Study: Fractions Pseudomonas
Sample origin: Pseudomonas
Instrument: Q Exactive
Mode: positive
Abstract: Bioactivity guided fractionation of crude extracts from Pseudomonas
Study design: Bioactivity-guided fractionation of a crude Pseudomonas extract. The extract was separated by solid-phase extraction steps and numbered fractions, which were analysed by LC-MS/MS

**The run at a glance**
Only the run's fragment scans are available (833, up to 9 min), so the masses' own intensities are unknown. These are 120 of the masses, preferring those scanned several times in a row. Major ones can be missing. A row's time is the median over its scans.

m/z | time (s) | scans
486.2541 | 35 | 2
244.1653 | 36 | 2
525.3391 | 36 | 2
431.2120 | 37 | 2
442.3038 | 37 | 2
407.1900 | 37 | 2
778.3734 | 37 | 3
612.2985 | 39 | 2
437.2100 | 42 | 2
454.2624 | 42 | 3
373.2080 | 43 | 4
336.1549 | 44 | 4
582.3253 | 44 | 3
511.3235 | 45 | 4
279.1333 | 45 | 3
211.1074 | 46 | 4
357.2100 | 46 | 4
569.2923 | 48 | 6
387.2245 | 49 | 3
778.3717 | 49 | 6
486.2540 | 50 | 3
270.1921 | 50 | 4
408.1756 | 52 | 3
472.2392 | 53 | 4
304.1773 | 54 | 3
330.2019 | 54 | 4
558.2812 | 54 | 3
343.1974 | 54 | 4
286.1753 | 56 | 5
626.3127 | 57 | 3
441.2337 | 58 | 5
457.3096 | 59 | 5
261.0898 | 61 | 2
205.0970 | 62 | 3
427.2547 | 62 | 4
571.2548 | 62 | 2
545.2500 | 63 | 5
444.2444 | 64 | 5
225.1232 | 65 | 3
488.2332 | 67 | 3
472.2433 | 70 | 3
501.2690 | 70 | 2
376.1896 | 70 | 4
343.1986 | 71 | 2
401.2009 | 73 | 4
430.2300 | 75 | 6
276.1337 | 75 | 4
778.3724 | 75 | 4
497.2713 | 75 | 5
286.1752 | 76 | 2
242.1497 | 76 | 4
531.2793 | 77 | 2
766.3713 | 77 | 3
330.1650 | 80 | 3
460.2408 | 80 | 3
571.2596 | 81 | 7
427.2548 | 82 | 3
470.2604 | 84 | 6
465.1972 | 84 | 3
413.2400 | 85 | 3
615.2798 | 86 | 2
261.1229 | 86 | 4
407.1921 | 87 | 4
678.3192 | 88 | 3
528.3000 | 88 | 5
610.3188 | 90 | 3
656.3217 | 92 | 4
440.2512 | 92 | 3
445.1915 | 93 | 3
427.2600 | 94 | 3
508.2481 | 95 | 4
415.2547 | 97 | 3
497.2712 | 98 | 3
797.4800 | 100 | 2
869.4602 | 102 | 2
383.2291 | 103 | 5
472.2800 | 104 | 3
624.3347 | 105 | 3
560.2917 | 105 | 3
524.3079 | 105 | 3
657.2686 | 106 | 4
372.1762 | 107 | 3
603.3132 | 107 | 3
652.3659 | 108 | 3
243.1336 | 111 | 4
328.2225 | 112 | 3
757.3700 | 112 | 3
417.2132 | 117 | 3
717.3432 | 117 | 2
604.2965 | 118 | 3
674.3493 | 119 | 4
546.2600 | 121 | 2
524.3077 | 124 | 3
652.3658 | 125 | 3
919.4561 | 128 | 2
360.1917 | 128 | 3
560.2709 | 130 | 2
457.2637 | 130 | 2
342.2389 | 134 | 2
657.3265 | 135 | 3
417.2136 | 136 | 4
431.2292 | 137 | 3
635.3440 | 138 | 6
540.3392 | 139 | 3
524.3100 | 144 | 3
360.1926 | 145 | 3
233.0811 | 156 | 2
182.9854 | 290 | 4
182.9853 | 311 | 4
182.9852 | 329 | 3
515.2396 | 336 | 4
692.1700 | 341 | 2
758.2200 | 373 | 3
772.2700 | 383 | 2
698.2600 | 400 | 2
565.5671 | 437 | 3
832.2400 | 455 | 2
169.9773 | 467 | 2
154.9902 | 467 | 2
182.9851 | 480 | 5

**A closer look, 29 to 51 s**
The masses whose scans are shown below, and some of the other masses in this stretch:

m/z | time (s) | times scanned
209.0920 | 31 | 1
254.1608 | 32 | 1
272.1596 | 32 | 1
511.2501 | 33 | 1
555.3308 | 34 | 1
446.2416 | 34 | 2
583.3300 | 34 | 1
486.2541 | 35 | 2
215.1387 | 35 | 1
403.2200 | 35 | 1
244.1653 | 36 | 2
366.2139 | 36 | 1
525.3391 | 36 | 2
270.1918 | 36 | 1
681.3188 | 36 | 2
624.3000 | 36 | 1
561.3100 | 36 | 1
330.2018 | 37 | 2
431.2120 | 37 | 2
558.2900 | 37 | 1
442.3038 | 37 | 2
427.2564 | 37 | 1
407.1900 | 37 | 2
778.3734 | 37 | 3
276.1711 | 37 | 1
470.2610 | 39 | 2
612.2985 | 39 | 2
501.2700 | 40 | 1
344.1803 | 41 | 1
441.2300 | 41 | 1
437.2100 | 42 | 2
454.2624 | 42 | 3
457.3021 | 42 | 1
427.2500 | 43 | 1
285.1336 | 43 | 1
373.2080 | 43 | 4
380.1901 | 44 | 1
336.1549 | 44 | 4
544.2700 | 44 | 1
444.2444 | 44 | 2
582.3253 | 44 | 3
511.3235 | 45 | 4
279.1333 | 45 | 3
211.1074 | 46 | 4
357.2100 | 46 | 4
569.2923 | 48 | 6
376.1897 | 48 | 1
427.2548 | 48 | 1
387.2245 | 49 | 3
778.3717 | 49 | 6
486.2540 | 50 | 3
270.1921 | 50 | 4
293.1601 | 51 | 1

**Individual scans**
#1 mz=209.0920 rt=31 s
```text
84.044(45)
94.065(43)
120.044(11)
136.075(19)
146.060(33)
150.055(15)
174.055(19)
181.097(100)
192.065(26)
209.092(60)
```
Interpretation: [M+H]+ of C10H12N2O3, probably Kynurenine, Nc1ccccc1C(=O)CC(N)C(=O)O.
Peak formulas, by exact mass:
m/z 209.092 precursor
m/z 192.065 C10H10NO3+ (NH3 lost)
m/z 181.097 C9H13N2O2+ (CO lost)
m/z 174.055 C10H8NO2+ (H2O + NH3 lost)
m/z 150.055 C8H8NO2+ (C2H5NO lost)
m/z 146.060 C9H8NO+ (CH5NO2 lost)
m/z 136.075 C8H10NO+ from *CC(=O)c1ccccc1N
m/z 120.044 C7H6NO+ from *C(=O)c1ccccc1N
m/z 94.065 C6H8N+ from *c1ccccc1N
m/z 84.044 C4H6NO+ (C6H7NO2 lost)
Candidates for C10H12N2O3 [M+H]+, with the chance of each:
Kynurenine, Nc1ccccc1C(=O)CC(N)C(=O)O (0.85)
something else (0.15)

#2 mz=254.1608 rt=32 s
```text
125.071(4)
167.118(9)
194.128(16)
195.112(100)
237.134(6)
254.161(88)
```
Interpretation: [M+H]+ of C11H19N5O2; a weak lead is Verpacamide A, NC(N)=NCCCC1NC(=O)C2CCCN2C1=O or something close to it. Class: Carboxylic acids and derivatives.
Peak formulas, by exact mass:
m/z 254.161 precursor
m/z 237.134 C11H17N4O2+ (NH3 lost)
m/z 195.112 C10H15N2O2+ (CH5N3 lost)
m/z 194.128 C10H16N3O+ (CH4N2O lost)
m/z 167.118 C9H15N2O+ (C2H5N3O lost)

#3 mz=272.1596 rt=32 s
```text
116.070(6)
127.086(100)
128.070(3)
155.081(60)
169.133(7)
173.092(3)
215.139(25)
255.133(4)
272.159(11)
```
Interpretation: [M+H]+ of C12H21N3O4; probably Gly-Pro-Val, CC(C)C(NC(=O)C1CCCN1C(=O)CN)C(=O)O or a near isomer. Class: Polypeptides.
Peak formulas, by exact mass:
m/z 272.159 precursor
m/z 255.133 C12H19N2O4+ (NH3 lost)
m/z 215.139 C10H19N2O3+ (C2H3NO lost)
m/z 169.133 C9H17N2O+ (C3H5NO3 lost)
m/z 155.081 C7H11N2O2+ (C5H11NO2 lost)
m/z 127.086 C6H11N2O+ (C6H11NO3 lost)
m/z 116.070 C5H10NO2+ (C7H12N2O2 lost)

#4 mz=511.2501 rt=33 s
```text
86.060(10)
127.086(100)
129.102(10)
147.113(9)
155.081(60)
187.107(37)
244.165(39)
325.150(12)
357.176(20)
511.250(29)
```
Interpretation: [M+H]+ of C22H34N6O8; a weak lead is CC(NC(=O)C1CCCN1C(=O)CNC(=O)C1CC(O)CN1C(=O)C1CCCN1C(=O)CN)C(=O)O or something close to it. Class: Polypeptides.
Peak formulas, by exact mass:
m/z 511.250 precursor
m/z 357.176 C15H25N4O6+ (C7H10N2O2 lost)
m/z 325.150 C14H21N4O5+ (C8H14N2O3 lost)
m/z 244.165 C11H22N3O3+
m/z 187.107 C8H15N2O3+
m/z 155.081 C7H11N2O2+
m/z 147.113 C6H15N2O2+
m/z 129.102 C6H13N2O+
m/z 127.086 C6H11N2O+
m/z 86.060 C4H8NO+

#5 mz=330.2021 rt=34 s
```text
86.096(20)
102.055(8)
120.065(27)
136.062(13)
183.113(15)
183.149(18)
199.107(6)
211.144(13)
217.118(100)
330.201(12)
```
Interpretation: [M+H]+ of C15H27N3O5; a weak lead is Ile-Pro-Thr, CCC(C)C(N)C(=O)N1CCCC1C(=O)NC(C(=O)O)C(C)O or something close to it.
Peak formulas, by exact mass:
m/z 330.201 precursor
m/z 217.118 C9H17N2O4+ (C6H11NO lost)
m/z 211.144 C11H19N2O2+ (C4H9NO3 lost)
m/z 199.107 C9H15N2O3+ (C6H13NO2 lost)
m/z 183.149 C10H19N2O+ (C5H9NO4 lost)
m/z 183.113 C9H15N2O2+ (C6H13NO3 lost)
m/z 136.062 C4H10NO4+ (C11H18N2O lost)
m/z 120.065 C4H10NO3+
m/z 102.055 C4H8NO2+
m/z 86.096 C5H12N+
Candidates for C15H27N3O5 [M+H]+, with the chance of each:
Ile-Pro-Thr, CCC(C)C(N)C(=O)N1CCCC1C(=O)NC(C(=O)O)C(C)O (0.23)
Leu-Pro-Thr, CC(C)CC(N)C(=O)N1CCCC1C(=O)NC(C(=O)O)C(C)O (0.09)
something else (0.68)

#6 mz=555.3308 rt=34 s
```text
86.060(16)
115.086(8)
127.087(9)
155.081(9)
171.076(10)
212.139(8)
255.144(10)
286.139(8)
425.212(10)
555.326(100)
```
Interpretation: Fragments with one fitting formula: 115.086 C5H11N2O+, 86.060 C4H8NO+.

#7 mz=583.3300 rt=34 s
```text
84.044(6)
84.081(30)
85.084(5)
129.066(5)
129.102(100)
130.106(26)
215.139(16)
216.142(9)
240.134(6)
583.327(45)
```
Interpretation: Tentative composition C26H44N7O8+. The selected precursor is its M+1 isotope peak.

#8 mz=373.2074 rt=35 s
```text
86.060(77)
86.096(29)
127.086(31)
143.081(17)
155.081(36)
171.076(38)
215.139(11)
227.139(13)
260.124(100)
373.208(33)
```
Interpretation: Fragments with one fitting formula: 86.096 C5H12N+, 86.060 C4H8NO+. Candidate ion formulas, none certain: C16H29N4O6+, score 0.35.

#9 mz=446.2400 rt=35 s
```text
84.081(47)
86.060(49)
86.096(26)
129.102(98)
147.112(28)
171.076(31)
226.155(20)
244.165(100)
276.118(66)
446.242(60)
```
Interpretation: Ion C19H36N5O5S+, likely [M+H]+ of C19H35N5O5S; structure open.
Peak formulas, by exact mass:
m/z 446.242 precursor
m/z 244.165 C11H22N3O3+
m/z 226.155 C11H20N3O2+
m/z 171.076 C7H11N2O3+
m/z 147.112 C6H15N2O2+
m/z 129.102 C6H13N2O+
m/z 86.096 C5H12N+
m/z 86.060 C4H8NO+
m/z 84.081 C5H10N+
Candidates for C19H35N5O5S [M+H]+, with the chance of each:
CSCCC(N)C(=O)NC(C)C(=O)N1CCCC1C(=O)NC(CCCCN)C(=O)O (in silico) (0.07)
CSCCC(NC(=O)C(C)N)C(=O)N1CCCC1C(=O)NC(CCCCN)C(=O)O (in silico) (0.03)
something else (0.90)

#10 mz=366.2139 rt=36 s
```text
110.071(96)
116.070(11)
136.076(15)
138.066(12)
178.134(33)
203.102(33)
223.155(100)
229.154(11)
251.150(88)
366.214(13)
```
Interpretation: Ion C17H28N5O4+, likely [M+H]+ of C17H27N5O4; structure open. Class: Carboxylic acids and derivatives.
Peak formulas, by exact mass:
m/z 366.214 precursor
m/z 251.150 C12H19N4O2+ (C5H9NO2 lost)
m/z 229.154 C11H21N2O3+ (C6H7N3O lost)
m/z 223.155 C11H19N4O+ (C6H9NO3 lost)
m/z 203.102 C8H15N2O4+ (C9H13N3 lost)
m/z 178.134 C10H16N3+ (C7H12N2O4 lost)
m/z 138.066 C6H8N3O+
m/z 136.076 C8H10NO+
m/z 116.070 C5H10NO2+
m/z 110.071 C5H8N3+
Candidates for C17H27N5O4 [M+H]+, with the chance of each:
CCC(C)C(NC(=O)C(N)Cc1cnc[nH]1)C(=O)N1CCCC1C(=O)O (0.17)
CC(C)CC(NC(=O)C(N)Cc1cnc[nH]1)C(=O)N1CCCC1C(=O)O (0.16)
something else (0.67)

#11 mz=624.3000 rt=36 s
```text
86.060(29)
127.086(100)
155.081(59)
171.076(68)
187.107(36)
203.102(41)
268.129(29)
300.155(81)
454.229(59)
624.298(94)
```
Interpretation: Fragments with one fitting formula: 86.060 C4H8NO+.

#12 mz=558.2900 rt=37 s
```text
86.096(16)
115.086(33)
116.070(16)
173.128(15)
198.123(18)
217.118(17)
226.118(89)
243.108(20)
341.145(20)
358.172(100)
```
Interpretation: Fragments with one fitting formula: 116.070 C5H10NO2+, 115.086 C5H11N2O+, 86.096 C5H12N+.

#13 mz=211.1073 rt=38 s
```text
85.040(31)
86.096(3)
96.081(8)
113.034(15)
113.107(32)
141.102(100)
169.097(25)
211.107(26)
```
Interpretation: The ion is C10H15N2O3+. Class: Carboxylic acids and derivatives.
Peak formulas, by exact mass:
m/z 211.107 precursor
m/z 169.097 C8H13N2O2+ (C2H2O lost)
m/z 141.102 C7H13N2O+ (C3H2O2 lost)
m/z 113.107 C6H13N2+ (C4H2O3 lost)
m/z 113.034 C4H5N2O2+ (C6H10O lost)
m/z 96.081 C6H10N+ (C4H5NO3 lost)
m/z 85.040 C3H5N2O+ (C7H10O2 lost)
Candidates for C10H14N2O3 [M+H]+, with the chance of each:
1-acetyl-3-(2-methylpropylidene)piperazine-2,5-dione, CC(=O)N1CC(=O)NC(=CC(C)C)C1=O (0.16)
something else (0.84)

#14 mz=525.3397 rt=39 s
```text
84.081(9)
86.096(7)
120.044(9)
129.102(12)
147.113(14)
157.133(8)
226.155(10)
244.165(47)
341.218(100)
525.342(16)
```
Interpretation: Ion C25H45N6O6+, likely [M+H]+ of C25H44N6O6; structure open. Class: Polypeptides.
Peak formulas, by exact mass:
m/z 525.342 precursor
m/z 341.218 C16H29N4O4+ (C9H16N2O2 lost)
m/z 244.165 C11H22N3O3+
m/z 226.155 C11H20N3O2+
m/z 157.133 C8H17N2O+
m/z 147.113 C6H15N2O2+
m/z 129.102 C6H13N2O+
m/z 120.044 C7H6NO+
m/z 86.096 C5H12N+
m/z 84.081 C5H10N+
Candidates for C25H44N6O6 [M+H]+, with the chance of each:
CCC(C)C(NC(=O)C(C)N)C(=O)N1CCCC1C(=O)N1CCCC1C(=O)NC(CCCCN)C(=O)O (in silico) (0.15)
CC(C)CC(NC(=O)C(C)N)C(=O)N1CCCC1C(=O)N1CCCC1C(=O)NC(CCCCN)C(=O)O (in silico) (0.09)
something else (0.76)

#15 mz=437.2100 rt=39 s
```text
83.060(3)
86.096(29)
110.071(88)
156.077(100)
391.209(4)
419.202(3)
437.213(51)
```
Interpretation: The ion is C19H29N6O6+. Class: Polypeptides.
Peak formulas, by exact mass:
m/z 437.213 precursor
m/z 391.209 C18H27N6O4+ (CH2O2 lost)
m/z 156.077 C6H10N3O2+
m/z 110.071 C5H8N3+
m/z 86.096 C5H12N+

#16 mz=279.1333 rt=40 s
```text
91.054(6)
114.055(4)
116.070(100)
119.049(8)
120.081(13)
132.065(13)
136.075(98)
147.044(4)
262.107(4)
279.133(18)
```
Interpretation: Neutral formula C14H18N2O4 ([M+H]+); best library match tyrosyl-proline, SMILES C1CC(C(=O)O)N(C(=O)C(N)Cc2ccc(O)cc2)C1. (Organic acids and derivatives / Carboxylic acids and derivatives).
Peak formulas, by exact mass:
m/z 279.133 precursor
m/z 262.107 C14H16NO4+ (NH3 lost)
m/z 147.044 C9H7O2+ (C5H12N2O2 lost)
m/z 136.075 C8H10NO+ tyrosine immonium
m/z 132.065 C5H10NO3+ (C9H9NO lost)
m/z 120.081 C8H10N+ phenylalanine immonium
m/z 119.049 C8H7O+ (C6H12N2O3 lost)
m/z 116.070 C5H10NO2+ from *N1CCCC1C(=O)O
m/z 114.055 C5H8NO2+ from *N1CCCC1C(=O)O
m/z 91.054 C7H7+ benzyl/tropylium

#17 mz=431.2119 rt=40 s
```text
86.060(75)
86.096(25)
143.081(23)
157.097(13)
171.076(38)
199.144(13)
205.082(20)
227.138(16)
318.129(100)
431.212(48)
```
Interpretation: Ion C18H31N4O8+, likely [M+H]+ of C18H30N4O8; structure open. Class: Carboxylic acids and derivatives.
Peak formulas, by exact mass:
m/z 431.212 precursor
m/z 318.129 C12H20N3O7+ (C6H11NO lost)
m/z 227.138 C11H19N2O3+
m/z 205.082 C7H13N2O5+
m/z 199.144 C10H19N2O2+
m/z 171.076 C7H11N2O3+
m/z 157.097 C7H13N2O2+
m/z 143.081 C6H11N2O2+
m/z 86.096 C5H12N+
m/z 86.060 C4H8NO+
Candidates for C18H30N4O8 [M+H]+, with the chance of each:
CCC(C)C(N)C(=O)N1CC(O)CC1C(=O)NCC(=O)NC(CCC(=O)O)C(=O)O (in silico) (0.15)
CC(C)CC(N)C(=O)N1CC(O)CC1C(=O)NCC(=O)NC(CCC(=O)O)C(=O)O (in silico) (0.04)
something else (0.81)

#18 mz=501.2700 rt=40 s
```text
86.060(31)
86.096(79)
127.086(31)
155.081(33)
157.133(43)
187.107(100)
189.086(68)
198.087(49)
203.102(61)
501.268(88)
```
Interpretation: Fragments with one fitting formula: 86.096 C5H12N+, 86.060 C4H8NO+.

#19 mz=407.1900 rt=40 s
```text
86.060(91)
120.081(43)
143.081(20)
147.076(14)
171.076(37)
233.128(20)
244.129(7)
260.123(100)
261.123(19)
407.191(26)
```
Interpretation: Ion C19H27N4O6+, likely [M+H]+ of C19H26N4O6; structure open. Class: Carboxylic acids and derivatives.
Peak formulas, by exact mass:
m/z 407.191 precursor
m/z 261.123 C14H17N2O3+ (C5H10N2O3 lost)
m/z 260.123 C10H18N3O5+ (C9H9NO lost)
m/z 244.129 C10H18N3O4+ (C9H9NO2 lost)
m/z 233.128 C13H17N2O2+ (C6H10N2O4 lost)
m/z 171.076 C7H11N2O3+
m/z 147.076 C5H11N2O3+
m/z 143.081 C6H11N2O2+
m/z 120.081 C8H10N+
m/z 86.060 C4H8NO+
Candidates for C19H26N4O6 [M+H]+, with the chance of each:
CC(NC(=O)CNC(=O)C1CC(O)CN1C(=O)C(N)Cc1ccccc1)C(=O)O (in silico) (0.20)
something else (0.80)

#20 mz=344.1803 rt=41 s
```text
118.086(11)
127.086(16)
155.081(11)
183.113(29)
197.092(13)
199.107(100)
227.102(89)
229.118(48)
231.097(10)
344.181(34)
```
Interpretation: Ion C15H26N3O6+, likely [M+H]+ of C15H25N3O6; structure open. Class: Carboxylic acids and derivatives.
Peak formulas, by exact mass:
m/z 344.181 precursor
m/z 231.097 C9H15N2O5+ (C6H11NO lost)
m/z 229.118 C10H17N2O4+ (C5H9NO2 lost)
m/z 227.102 C10H15N2O4+ (C5H11NO2 lost)
m/z 199.107 C9H15N2O3+ (C6H11NO3 lost)
m/z 197.092 C9H13N2O3+ (C6H13NO3 lost)
m/z 183.113 C9H15N2O2+ (C6H11NO4 lost)
m/z 155.081 C7H11N2O2+ (C8H15NO4 lost)
m/z 127.086 C6H11N2O+
m/z 118.086 C5H12NO2+
Candidates for C15H25N3O6 [M+H]+, with the chance of each:
Pro-Glu-Val, CC(C)C(NC(=O)C(CCC(=O)O)NC(=O)C1CCCN1)C(=O)O (0.43)
something else (0.57)

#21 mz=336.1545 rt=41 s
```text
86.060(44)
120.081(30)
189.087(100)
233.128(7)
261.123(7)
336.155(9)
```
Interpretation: Ion C16H22N3O5+, likely [M+H]+ of C16H21N3O5; structure open. Class: Carboxylic acids and derivatives.
Peak formulas, by exact mass:
m/z 336.155 precursor
m/z 261.123 C14H17N2O3+ (C2H5NO2 lost)
m/z 233.128 C13H17N2O2+ (C3H5NO3 lost)
m/z 189.087 C7H13N2O4+ (C9H9NO lost)
m/z 120.081 C8H10N+
m/z 86.060 C4H8NO+
Candidates for C16H21N3O5 [M+H]+, with the chance of each:
NC(Cc1ccccc1)C(=O)N1CC(O)CC1C(=O)NCC(=O)O (in silico) (0.22)
something else (0.78)

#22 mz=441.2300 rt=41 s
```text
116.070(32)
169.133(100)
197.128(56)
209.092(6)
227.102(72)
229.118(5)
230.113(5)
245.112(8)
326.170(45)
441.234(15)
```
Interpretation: Ion C20H33N4O7+, likely [M+H]+ of C20H32N4O7; structure open. Class: Polypeptides.
Peak formulas, by exact mass:
m/z 441.234 precursor
m/z 326.170 C15H24N3O5+ (C5H9NO2 lost)
m/z 245.112 C10H17N2O5+ (C10H16N2O2 lost)
m/z 230.113 C9H16N3O4+
m/z 229.118 C10H17N2O4+
m/z 227.102 C10H15N2O4+
m/z 209.092 C10H13N2O3+
m/z 197.128 C10H17N2O2+
m/z 169.133 C9H17N2O+
m/z 116.070 C5H10NO2+
Candidates for C20H32N4O7 [M+H]+, with the chance of each:
CC(C)C(NC(=O)C1CCCN1)C(=O)NC(CCC(=O)O)C(=O)N1CCCC1C(=O)O (in silico) (0.22)
something else (0.78)

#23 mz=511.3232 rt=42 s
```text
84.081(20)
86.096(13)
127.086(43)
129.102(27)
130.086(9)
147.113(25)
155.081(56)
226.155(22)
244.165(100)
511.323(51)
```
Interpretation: The ion is C24H43N6O6+. Class: Polypeptides.
Peak formulas, by exact mass:
m/z 511.323 precursor
m/z 244.165 C11H22N3O3+
m/z 226.155 C11H20N3O2+
m/z 155.081 C7H11N2O2+
m/z 147.113 C6H15N2O2+
m/z 130.086 C6H12NO2+
m/z 129.102 C6H13N2O+
m/z 127.086 C6H11N2O+
m/z 86.096 C5H12N+
m/z 84.081 C5H10N+

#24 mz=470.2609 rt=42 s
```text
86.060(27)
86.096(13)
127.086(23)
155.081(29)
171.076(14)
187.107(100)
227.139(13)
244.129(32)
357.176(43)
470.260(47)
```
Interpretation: Ion C21H36N5O7+, likely [M+H]+ of C21H35N5O7; structure open.
Peak formulas, by exact mass:
m/z 470.260 precursor
m/z 357.176 C15H25N4O6+ (C6H11NO lost)
m/z 244.129 C10H18N3O4+
m/z 227.139 C11H19N2O3+
m/z 187.107 C8H15N2O3+
m/z 171.076 C7H11N2O3+
m/z 155.081 C7H11N2O2+
m/z 127.086 C6H11N2O+
m/z 86.096 C5H12N+
m/z 86.060 C4H8NO+

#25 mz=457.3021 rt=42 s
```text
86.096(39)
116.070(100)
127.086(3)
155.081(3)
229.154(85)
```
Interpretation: The ion is C22H41N4O6+. Class: Carboxylic acids and derivatives.
Peak formulas, by exact mass:
m/z 229.154 C11H21N2O3+
m/z 116.070 C5H10NO2+
m/z 86.096 C5H12N+

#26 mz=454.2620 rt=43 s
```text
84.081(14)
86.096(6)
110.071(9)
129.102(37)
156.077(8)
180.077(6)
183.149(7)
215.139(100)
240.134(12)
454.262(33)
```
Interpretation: Fragments with one fitting formula: 86.096 C5H12N+, 84.081 C5H10N+.

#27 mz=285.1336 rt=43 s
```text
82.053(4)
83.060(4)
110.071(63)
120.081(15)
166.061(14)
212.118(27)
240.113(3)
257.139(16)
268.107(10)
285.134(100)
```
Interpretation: [M+H]+ of C15H16N4O2; probably CYCLO(-HIS-PHE), O=C1NC(Cc2cnc[nH]2)C(=O)NC1Cc1ccccc1 or a near isomer. Class: Carboxylic acids and derivatives.
Peak formulas, by exact mass:
m/z 285.134 precursor
m/z 268.107 C15H14N3O2+ (NH3 lost)
m/z 257.139 C14H17N4O+ (CO lost)
m/z 240.113 C14H14N3O+ (CH3NO lost)
m/z 212.118 C13H14N3+ (C2H3NO2 lost)
m/z 166.061 C7H8N3O2+ (C8H9N lost)
m/z 120.081 C8H10N+ (C7H7N3O2 lost)
m/z 110.071 C5H8N3+ (C10H9NO2 lost)
m/z 83.060 C4H7N2+

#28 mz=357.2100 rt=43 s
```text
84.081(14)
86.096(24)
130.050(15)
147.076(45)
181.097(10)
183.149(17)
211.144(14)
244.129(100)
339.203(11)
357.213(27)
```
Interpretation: Ion C16H29N4O5+, likely [M+H]+ of C16H28N4O5; structure open.
Peak formulas, by exact mass:
m/z 357.213 precursor
m/z 339.203 C16H27N4O4+ (H2O lost)
m/z 244.129 C10H18N3O4+ (C6H11NO lost)
m/z 211.144 C11H19N2O2+ (C5H10N2O3 lost)
m/z 183.149 C10H19N2O+ (C6H10N2O4 lost)
m/z 181.097 C9H13N2O2+ (C7H16N2O3 lost)
m/z 147.076 C5H11N2O3+
m/z 130.050 C5H8NO3+
m/z 86.096 C5H12N+
m/z 84.081 C5H10N+

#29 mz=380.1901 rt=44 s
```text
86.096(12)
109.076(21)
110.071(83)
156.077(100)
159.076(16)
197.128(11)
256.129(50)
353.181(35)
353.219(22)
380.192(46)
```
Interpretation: Ion C17H26N5O5+, likely [M+H]+ of C17H25N5O5; structure open.
Peak formulas, by exact mass:
m/z 380.192 precursor
m/z 353.181 C16H25N4O5+ (HCN lost)
m/z 256.129 C11H18N3O4+ (C6H8N2O lost)
m/z 197.128 C10H17N2O2+ (C7H9N3O3 lost)
m/z 159.076 C6H11N2O3+
m/z 156.077 C6H10N3O2+
m/z 110.071 C5H8N3+
m/z 109.076 C6H9N2+
m/z 86.096 C5H12N+

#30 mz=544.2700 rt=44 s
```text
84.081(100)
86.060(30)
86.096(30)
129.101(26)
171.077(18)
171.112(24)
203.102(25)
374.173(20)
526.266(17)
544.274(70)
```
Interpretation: Fragments with one fitting formula: 86.096 C5H12N+, 86.060 C4H8NO+, 84.081 C5H10N+.

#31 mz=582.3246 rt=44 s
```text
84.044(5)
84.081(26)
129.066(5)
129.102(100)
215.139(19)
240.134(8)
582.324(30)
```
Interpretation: The ion is C26H44N7O8+. Class: Polypeptides.
Peak formulas, by exact mass:
m/z 582.324 precursor
m/z 240.134 C11H18N3O3+
m/z 215.139 C10H19N2O3+
m/z 129.102 C6H13N2O+
m/z 129.066 C5H9N2O2+
m/z 84.081 C5H10N+
m/z 84.044 C4H6NO+

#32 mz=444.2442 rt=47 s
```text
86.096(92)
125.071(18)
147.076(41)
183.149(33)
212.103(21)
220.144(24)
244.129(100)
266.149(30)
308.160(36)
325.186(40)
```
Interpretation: Ion C19H34N5O7+, likely [M+H]+ of C19H33N5O7; structure open.
Peak formulas, by exact mass:
m/z 325.186 C15H25N4O4+ (C4H9NO3 lost)
m/z 308.160 C15H22N3O4+ (C4H12N2O3 lost)
m/z 266.149 C13H20N3O3+ (C6H14N2O4 lost)
m/z 244.129 C10H18N3O4+
m/z 220.144 C12H18N3O+
m/z 212.103 C9H14N3O3+
m/z 183.149 C10H19N2O+
m/z 147.076 C5H11N2O3+
m/z 125.071 C6H9N2O+
m/z 86.096 C5H12N+

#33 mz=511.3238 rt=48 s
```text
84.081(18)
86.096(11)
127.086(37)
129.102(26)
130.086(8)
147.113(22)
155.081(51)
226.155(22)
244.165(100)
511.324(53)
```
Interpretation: The ion is C24H43N6O6+. Class: Polypeptides.
Peak formulas, by exact mass:
m/z 511.324 precursor
m/z 244.165 C11H22N3O3+
m/z 226.155 C11H20N3O2+
m/z 155.081 C7H11N2O2+
m/z 147.113 C6H15N2O2+
m/z 130.086 C6H12NO2+
m/z 129.102 C6H13N2O+
m/z 127.086 C6H11N2O+
m/z 86.096 C5H12N+
m/z 84.081 C5H10N+

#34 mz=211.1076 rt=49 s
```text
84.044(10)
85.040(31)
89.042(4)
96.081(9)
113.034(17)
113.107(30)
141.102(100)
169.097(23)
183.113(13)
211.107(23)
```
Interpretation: The ion is C10H15N2O3+. Class: Carboxylic acids and derivatives.
Peak formulas, by exact mass:
m/z 211.107 precursor
m/z 183.113 C9H15N2O2+ (CO lost)
m/z 169.097 C8H13N2O2+ (C2H2O lost)
m/z 141.102 C7H13N2O+ (C3H2O2 lost)
m/z 113.107 C6H13N2+ (C4H2O3 lost)
m/z 113.034 C4H5N2O2+ (C6H10O lost)
m/z 96.081 C6H10N+ (C4H5NO3 lost)
m/z 85.040 C3H5N2O+ (C7H10O2 lost)
m/z 84.044 C4H6NO+ (C6H9NO2 lost)
Candidates for C10H14N2O3 [M+H]+, with the chance of each:
1-acetyl-3-(2-methylpropylidene)piperazine-2,5-dione, CC(=O)N1CC(=O)NC(=CC(C)C)C1=O (0.16)
something else (0.84)

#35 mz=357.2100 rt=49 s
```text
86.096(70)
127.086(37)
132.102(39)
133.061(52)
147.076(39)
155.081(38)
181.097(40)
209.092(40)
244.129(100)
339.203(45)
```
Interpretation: Ion C16H29N4O5+, likely [M+H]+ of C16H28N4O5; structure open.
Peak formulas, by exact mass:
m/z 339.203 C16H27N4O4+ (H2O lost)
m/z 244.129 C10H18N3O4+ (C6H11NO lost)
m/z 209.092 C10H13N2O3+ (C6H16N2O2 lost)
m/z 181.097 C9H13N2O2+ (C7H16N2O3 lost)
m/z 155.081 C7H11N2O2+
m/z 147.076 C5H11N2O3+
m/z 133.061 C4H9N2O3+
m/z 132.102 C6H14NO2+
m/z 127.086 C6H11N2O+
m/z 86.096 C5H12N+
Candidates for C16H28N4O5 [M+H]+, with the chance of each:
Ile-Pro-Gln, CCC(C)C(N)C(=O)N1CCCC1C(=O)NC(CCC(N)=O)C(=O)O (0.12)
Leu-Pro-Gln, CC(C)CC(N)C(=O)N1CCCC1C(=O)NC(CCC(N)=O)C(=O)O (0.12)
something else (0.76)

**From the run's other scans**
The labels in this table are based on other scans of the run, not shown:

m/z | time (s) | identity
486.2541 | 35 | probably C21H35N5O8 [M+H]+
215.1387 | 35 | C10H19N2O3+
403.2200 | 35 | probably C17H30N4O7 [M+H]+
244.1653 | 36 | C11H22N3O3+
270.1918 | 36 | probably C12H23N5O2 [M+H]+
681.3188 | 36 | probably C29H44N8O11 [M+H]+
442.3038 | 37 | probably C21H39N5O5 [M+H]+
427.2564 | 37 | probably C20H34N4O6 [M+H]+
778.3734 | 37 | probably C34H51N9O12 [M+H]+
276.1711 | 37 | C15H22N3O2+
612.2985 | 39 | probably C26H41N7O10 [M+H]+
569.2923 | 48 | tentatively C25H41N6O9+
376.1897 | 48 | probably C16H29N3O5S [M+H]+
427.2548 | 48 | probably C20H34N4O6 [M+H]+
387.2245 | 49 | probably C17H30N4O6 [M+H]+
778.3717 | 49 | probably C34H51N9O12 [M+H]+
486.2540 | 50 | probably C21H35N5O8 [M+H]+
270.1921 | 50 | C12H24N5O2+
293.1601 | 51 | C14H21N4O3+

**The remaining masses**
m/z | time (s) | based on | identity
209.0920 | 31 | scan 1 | likely Kynurenine, C10H12N2O3 [M+H]+
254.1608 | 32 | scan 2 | tentatively Verpacamide A or an isomer, C11H19N5O2 [M+H]+
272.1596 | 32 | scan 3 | likely Gly-Pro-Val or an isomer, C12H21N3O4 [M+H]+
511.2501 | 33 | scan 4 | tentatively CC(NC(=O)C1CCCN1C(=O)CNC(=O)C1CC(O)CN1C(=O)C1CCCN1C(=O)CN)C(=O)O or an isomer, C22H34N6O8 [M+H]+
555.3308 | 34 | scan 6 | no label
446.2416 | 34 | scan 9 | probably C19H35N5O5S [M+H]+
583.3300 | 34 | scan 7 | perhaps an isotope peak of C26H44N7O8+
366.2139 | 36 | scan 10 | probably C17H27N5O4 [M+H]+
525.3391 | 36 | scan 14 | probably C25H44N6O6 [M+H]+
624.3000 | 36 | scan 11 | no label
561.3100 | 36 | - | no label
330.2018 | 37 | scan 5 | tentatively Ile-Pro-Thr or an isomer, C15H27N3O5 [M+H]+
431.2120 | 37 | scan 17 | probably C18H30N4O8 [M+H]+
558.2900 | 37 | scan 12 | no label
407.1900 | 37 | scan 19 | probably C19H26N4O6 [M+H]+
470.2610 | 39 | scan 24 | probably C21H35N5O7 [M+H]+
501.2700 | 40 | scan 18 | no label
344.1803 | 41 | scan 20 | probably C15H25N3O6 [M+H]+
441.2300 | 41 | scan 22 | probably C20H32N4O7 [M+H]+
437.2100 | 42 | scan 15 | C19H29N6O6+
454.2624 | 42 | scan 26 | no label
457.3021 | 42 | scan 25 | C22H41N4O6+
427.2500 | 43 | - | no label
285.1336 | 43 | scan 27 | likely CYCLO(-HIS-PHE) or an isomer, C15H16N4O2 [M+H]+
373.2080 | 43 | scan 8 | no label
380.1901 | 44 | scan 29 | probably C17H25N5O5 [M+H]+
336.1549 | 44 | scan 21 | probably C16H21N3O5 [M+H]+
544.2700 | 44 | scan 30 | no label
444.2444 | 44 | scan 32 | probably C19H33N5O7 [M+H]+
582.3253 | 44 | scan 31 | C26H44N7O8+
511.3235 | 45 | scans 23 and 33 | C24H43N6O6+
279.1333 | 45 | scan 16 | putatively tyrosyl-proline, C14H18N2O4 [M+H]+
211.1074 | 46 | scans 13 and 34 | C10H15N2O3+
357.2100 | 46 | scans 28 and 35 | probably C16H28N4O5 [M+H]+